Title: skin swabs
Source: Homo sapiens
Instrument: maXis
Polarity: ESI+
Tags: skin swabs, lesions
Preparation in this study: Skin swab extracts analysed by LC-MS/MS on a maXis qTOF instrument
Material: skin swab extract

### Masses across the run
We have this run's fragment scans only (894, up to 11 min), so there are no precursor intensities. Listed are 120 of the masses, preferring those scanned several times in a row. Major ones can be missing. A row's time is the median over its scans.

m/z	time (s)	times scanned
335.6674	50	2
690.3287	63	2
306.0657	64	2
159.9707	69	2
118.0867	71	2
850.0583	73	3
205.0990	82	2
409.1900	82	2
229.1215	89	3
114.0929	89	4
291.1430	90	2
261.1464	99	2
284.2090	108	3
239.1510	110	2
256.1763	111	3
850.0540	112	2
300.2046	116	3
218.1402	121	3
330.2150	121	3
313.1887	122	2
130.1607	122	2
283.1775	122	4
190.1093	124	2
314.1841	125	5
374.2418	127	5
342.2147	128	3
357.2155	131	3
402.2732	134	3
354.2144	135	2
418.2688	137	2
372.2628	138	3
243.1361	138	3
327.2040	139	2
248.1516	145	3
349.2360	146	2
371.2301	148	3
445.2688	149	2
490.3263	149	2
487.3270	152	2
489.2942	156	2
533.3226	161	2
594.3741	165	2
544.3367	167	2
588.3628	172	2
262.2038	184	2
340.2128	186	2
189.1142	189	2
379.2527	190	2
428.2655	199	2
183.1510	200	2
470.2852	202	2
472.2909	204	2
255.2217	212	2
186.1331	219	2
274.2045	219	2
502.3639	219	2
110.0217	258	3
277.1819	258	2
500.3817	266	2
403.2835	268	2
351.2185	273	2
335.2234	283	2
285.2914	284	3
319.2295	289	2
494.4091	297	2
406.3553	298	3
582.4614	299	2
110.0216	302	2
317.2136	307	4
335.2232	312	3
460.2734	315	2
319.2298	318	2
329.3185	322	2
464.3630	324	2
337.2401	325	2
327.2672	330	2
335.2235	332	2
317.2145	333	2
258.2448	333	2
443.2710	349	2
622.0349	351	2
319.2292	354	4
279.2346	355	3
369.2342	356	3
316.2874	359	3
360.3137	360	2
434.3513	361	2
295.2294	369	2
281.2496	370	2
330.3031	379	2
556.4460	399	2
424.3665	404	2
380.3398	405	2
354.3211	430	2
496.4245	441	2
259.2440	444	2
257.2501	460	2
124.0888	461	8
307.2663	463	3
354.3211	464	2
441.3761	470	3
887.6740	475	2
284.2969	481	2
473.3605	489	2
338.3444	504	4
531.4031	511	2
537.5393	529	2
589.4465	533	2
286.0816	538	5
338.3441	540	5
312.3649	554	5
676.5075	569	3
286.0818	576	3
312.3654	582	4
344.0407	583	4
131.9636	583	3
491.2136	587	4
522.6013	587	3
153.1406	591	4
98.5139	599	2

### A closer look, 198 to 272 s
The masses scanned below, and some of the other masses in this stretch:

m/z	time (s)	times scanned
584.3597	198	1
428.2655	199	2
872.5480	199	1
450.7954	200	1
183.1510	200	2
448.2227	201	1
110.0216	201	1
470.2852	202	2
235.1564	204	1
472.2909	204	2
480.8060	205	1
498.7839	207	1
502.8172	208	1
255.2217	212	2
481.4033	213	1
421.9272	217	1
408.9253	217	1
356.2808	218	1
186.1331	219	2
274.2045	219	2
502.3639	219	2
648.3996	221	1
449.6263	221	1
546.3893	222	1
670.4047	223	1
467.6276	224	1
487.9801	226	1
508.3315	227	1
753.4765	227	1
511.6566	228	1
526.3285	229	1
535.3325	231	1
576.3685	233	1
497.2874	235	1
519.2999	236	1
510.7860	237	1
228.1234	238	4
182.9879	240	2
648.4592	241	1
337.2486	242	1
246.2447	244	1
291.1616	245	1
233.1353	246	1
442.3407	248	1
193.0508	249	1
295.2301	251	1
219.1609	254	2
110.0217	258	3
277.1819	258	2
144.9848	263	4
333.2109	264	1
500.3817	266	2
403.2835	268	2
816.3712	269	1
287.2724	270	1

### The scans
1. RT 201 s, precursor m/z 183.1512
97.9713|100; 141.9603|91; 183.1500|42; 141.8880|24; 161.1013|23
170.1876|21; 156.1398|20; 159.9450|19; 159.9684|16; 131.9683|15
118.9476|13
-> Tentative composition C10H19N2O+. This scan alone may not settle the call. Some main peaks are unassigned, so the spectrum may be mixed.

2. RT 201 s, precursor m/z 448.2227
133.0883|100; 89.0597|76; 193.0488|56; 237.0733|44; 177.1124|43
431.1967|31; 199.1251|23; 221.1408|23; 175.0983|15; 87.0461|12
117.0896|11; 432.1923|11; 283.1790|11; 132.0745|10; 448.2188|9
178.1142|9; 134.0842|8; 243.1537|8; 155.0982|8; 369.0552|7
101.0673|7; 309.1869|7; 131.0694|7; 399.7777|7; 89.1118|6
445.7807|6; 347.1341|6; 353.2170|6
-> Tentative composition C20H34NO10+. This scan alone may not settle the call. Estimated probability 0.81.
Annotated peaks:
- m/z 89.0597 C4H9O2+
- m/z 117.0896 C6H13O2+
- m/z 131.0694 C6H11O3+
- m/z 177.1124 C8H17O4+
- m/z 193.0488 C10H9O4+
- m/z 237.0733 C12H13O5+
- m/z 309.1869 C14H29O7+
- m/z 347.1341 C15H23O9+
- m/z 448.2188 C20H34NO10+ (precursor)

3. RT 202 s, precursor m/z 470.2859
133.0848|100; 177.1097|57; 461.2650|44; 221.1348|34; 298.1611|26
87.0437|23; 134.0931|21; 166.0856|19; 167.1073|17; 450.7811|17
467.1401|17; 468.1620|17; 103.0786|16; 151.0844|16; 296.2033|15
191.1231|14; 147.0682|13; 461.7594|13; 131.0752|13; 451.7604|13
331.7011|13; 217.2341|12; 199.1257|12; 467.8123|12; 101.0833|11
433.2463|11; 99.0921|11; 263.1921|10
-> By mass alone: 99.0921 C5H11N2+, 87.0437 C4H7O2+.

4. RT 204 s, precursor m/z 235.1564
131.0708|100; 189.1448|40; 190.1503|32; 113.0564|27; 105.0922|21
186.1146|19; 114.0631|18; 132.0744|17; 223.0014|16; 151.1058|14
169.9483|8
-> The ion is C11H23O5+. This scan alone may not settle the call. Some main peaks are unassigned, so the spectrum may be mixed.

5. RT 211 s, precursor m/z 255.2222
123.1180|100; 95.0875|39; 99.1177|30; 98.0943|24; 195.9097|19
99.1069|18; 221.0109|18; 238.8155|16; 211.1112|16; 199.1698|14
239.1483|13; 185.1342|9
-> Unknown.

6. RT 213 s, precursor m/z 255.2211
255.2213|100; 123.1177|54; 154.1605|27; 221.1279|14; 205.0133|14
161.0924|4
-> By mass alone: 154.1605 C10H20N+.

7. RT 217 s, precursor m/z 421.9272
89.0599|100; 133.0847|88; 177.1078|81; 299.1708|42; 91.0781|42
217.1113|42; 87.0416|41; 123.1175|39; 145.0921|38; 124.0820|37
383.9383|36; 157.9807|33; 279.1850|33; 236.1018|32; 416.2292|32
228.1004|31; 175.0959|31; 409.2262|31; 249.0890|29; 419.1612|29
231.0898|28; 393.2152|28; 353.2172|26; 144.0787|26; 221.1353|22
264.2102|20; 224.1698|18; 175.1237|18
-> By mass alone: 123.1175 C9H15+, 89.0599 C4H9O2+. Possible markers: 89.0599 (polyethylene glycol unit).

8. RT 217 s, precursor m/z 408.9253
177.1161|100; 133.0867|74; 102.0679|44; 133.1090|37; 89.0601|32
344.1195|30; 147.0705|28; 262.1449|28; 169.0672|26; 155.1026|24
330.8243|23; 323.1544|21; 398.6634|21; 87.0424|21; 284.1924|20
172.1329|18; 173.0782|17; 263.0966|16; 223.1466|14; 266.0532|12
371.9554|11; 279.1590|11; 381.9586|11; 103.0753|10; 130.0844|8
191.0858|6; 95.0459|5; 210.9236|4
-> By mass alone: 89.0601 C4H9O2+, 87.0424 C4H7O2+. Possible markers: 89.0601 (polyethylene glycol unit).

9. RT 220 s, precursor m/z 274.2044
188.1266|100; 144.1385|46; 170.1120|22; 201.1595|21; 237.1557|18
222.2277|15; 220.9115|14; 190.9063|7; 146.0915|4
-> Tentative composition C14H28NO4+. This scan alone may not settle the call. Estimated probability 0.58.
Annotated peaks:
- m/z 144.1385 C8H18NO+
- m/z 188.1266 C9H18NO3+ (C5H10O lost)

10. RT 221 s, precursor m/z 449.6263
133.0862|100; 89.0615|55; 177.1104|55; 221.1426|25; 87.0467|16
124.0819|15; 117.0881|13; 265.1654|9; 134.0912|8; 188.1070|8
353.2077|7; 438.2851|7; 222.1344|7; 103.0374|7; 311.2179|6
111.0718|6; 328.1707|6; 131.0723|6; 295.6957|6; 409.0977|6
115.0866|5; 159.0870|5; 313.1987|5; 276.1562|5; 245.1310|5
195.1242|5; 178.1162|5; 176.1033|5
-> By mass alone: 115.0866 C5H11N2O+, 103.0374 C4H7O3+, 89.0615 C4H9O2+. Possible markers: 89.0615 (polyethylene glycol unit).

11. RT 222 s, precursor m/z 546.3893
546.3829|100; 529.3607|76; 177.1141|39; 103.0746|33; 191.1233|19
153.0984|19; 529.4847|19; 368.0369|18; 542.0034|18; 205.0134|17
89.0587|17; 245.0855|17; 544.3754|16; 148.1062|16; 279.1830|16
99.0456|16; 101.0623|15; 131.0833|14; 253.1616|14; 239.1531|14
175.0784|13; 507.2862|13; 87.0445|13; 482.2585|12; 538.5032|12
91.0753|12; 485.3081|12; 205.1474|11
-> Neutral losses: NH3 to 529.3607. By mass alone: 148.1062 C5H14N3O2+, 99.0456 C5H7O2+, 91.0753 C4H11O2+, 89.0587 C4H9O2+, 87.0445 C4H7O2+. Possible markers: 89.0587 (polyethylene glycol unit).

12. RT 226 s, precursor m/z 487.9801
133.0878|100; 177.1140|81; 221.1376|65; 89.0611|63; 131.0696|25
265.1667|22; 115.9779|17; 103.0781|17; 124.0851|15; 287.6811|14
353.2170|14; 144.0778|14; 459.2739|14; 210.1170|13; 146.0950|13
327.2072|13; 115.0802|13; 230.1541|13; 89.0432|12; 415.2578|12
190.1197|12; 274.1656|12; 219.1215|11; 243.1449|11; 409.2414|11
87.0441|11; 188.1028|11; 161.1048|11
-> By mass alone: 89.0611 C4H9O2+, 87.0441 C4H7O2+. Possible markers: 89.0611 (polyethylene glycol unit).

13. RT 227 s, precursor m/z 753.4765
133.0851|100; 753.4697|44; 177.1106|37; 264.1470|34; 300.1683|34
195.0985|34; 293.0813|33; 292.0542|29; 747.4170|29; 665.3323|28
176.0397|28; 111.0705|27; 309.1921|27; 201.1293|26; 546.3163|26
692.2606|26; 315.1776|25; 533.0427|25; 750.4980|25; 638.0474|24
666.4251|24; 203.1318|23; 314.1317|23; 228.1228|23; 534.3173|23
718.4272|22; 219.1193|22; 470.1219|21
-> Not annotated.

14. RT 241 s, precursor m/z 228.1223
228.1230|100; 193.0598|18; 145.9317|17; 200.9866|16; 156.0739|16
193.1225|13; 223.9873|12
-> The ion is C9H19NNaO4+. This ion alone may not settle the call.

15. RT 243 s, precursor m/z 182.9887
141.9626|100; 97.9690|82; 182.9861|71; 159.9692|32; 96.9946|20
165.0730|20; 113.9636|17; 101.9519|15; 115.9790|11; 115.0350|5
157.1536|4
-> Likely inorganic or metal-containing ion. Estimated probability 0.80.

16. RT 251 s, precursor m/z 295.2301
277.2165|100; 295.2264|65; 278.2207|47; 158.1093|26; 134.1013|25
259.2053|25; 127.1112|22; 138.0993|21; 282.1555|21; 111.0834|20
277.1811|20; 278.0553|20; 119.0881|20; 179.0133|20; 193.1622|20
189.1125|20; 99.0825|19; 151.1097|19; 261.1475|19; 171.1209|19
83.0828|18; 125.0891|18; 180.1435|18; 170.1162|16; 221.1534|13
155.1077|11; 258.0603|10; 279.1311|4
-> The ion is C18H31O3+. This scan alone may not settle the call.

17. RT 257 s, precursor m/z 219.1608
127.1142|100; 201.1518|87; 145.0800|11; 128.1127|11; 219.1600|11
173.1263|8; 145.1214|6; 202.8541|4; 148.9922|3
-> Tentative composition C11H23O4+. This scan alone may not settle the call. Some main peaks are unassigned, so the spectrum may be mixed.

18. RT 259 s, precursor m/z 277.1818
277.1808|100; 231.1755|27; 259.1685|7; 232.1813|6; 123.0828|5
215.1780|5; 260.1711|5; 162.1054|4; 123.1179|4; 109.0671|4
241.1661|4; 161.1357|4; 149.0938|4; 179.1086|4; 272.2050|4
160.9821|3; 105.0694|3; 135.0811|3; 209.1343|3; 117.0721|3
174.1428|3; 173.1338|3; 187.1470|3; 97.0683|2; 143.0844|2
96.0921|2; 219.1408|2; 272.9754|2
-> Tentative composition C17H25O3+. Estimated probability 0.79.
Possible structures for C17H24O3 [M+H]+ (probability):
- 13-Keto-8(14)-Podocarpen-18-oic acid, CC1(C(=O)O)CCCC2(C)C3CCC(=O)C=C3CCC12 15%
- other 85%
Annotated peaks:
- m/z 105.0694 C8H9+
- m/z 123.1179 C9H15+
- m/z 135.0811 C9H11O+
- m/z 143.0844 C11H11+
- m/z 173.1338 C13H17+
- m/z 179.1086 C11H15O2+ (C6H10O lost)
- m/z 187.1470 C14H19+ (C3H6O3 lost)
- m/z 209.1343 C16H17+
- m/z 215.1780 C16H23+ (CH2O3 lost)
- m/z 231.1755 C16H23O+ (CH2O2 lost)
- m/z 259.1685 C17H23O2+ (H2O lost)
- m/z 277.1808 C17H25O3+ (precursor)

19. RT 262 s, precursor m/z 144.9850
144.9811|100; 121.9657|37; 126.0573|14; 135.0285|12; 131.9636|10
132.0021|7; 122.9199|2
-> Likely inorganic or metal-containing ion. This scan alone may not settle the call. Estimated probability 0.76.

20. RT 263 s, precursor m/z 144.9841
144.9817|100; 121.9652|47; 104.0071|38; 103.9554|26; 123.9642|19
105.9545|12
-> Tentative composition C5H2N2NaS+. This scan alone may not settle the call.

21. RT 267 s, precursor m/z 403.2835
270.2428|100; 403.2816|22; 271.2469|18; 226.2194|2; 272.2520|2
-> Tentative composition C20H39N2O6+. Estimated probability 0.52.
Possible structures for C20H38N2O6 [M+H]+ (probability):
- CCCCCCCCCCCC(=O)N(CCO)CCN(CC(=O)O)CC(=O)O 43%
- other 57%
Annotated peaks:
- m/z 270.2428 C16H32NO2+
- m/z 403.2816 C20H39N2O6+ (precursor)

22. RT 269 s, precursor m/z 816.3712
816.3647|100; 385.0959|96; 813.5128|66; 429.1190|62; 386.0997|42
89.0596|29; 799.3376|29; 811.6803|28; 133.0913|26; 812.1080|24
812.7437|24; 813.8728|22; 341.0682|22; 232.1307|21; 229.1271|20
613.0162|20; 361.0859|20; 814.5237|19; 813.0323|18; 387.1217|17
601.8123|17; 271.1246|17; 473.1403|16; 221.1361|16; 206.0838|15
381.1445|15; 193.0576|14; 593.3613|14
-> Neutral losses: NH3 to 799.3376. By mass alone: 89.0596 C4H9O2+. Possible markers: 89.0596 (polyethylene glycol unit).

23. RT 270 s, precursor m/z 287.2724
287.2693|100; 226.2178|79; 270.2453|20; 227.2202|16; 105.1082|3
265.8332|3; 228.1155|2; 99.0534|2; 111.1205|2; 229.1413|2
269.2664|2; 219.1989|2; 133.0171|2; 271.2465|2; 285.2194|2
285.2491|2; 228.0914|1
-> Likely formula C16H34N2O2 ([M+H]+, ion C16H35N2O2+). Estimated probability 0.98.
Possible structures for C16H34N2O2 [M+H]+ (probability):
- N-[2-(2-hydroxyethylamino)ethyl]dodecanamide, CCCCCCCCCCCC(=O)NCCNCCO 47%
- N-(2-aminoethyl)-N-(2-hydroxyethyl)dodecanamide, CCCCCCCCCCCC(=O)N(CCN)CCO 5%
- other 48%
Annotated peaks:
- m/z 226.2178 C14H28NO+ (C2H7NO lost)
- m/z 270.2453 C16H32NO2+ (NH3 lost)
- m/z 287.2693 C16H35N2O2+ (precursor)

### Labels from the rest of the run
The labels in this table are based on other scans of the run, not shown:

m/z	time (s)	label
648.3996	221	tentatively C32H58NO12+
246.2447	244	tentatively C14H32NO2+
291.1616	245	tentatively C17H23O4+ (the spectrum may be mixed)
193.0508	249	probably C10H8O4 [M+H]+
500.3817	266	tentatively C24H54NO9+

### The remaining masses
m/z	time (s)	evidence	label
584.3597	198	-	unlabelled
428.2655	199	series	likely a PEG-type polymer or detergent, in a series with steps of C2H4O
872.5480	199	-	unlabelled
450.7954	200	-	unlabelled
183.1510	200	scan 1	tentatively C10H19N2O+ (the spectrum may be mixed)
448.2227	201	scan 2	tentatively C20H34NO10+
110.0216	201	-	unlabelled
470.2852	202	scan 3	unlabelled
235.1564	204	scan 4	probably C11H23O5+ (the spectrum may be mixed)
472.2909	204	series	likely a PEG-type polymer or detergent, in a series with steps of C2H4O
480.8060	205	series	likely a PEG-type polymer or detergent, in a series with steps of C2H4O
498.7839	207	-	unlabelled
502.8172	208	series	likely a PEG-type polymer or detergent, in a series with steps of C2H4O
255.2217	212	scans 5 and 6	unlabelled
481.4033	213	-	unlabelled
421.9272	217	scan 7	unlabelled
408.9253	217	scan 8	unlabelled
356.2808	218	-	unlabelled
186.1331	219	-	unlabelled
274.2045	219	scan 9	tentatively C14H28NO4+
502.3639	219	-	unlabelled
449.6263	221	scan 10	unlabelled
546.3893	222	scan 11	unlabelled
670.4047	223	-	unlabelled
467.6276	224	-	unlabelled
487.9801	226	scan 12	unlabelled
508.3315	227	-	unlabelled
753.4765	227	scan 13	unlabelled
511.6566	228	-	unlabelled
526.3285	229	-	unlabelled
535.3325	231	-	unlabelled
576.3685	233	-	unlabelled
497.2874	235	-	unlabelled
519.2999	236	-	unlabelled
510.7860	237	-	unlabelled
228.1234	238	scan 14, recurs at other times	probably C9H19NNaO4+ (perhaps background, or a peak's tail)
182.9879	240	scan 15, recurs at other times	probably an inorganic or metal-containing ion (perhaps background, or a peak's tail)
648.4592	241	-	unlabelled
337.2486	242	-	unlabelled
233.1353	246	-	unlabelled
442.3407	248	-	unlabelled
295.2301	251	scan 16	probably C18H31O3+
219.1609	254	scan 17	tentatively C11H23O4+ (the spectrum may be mixed)
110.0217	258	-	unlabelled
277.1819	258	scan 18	tentatively C17H25O3+
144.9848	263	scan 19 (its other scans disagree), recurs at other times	probably an inorganic or metal-containing ion (perhaps background, or a peak's tail)
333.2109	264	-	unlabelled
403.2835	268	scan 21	tentatively C20H39N2O6+
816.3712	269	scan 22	unlabelled
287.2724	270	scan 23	probably C16H34N2O2 [M+H]+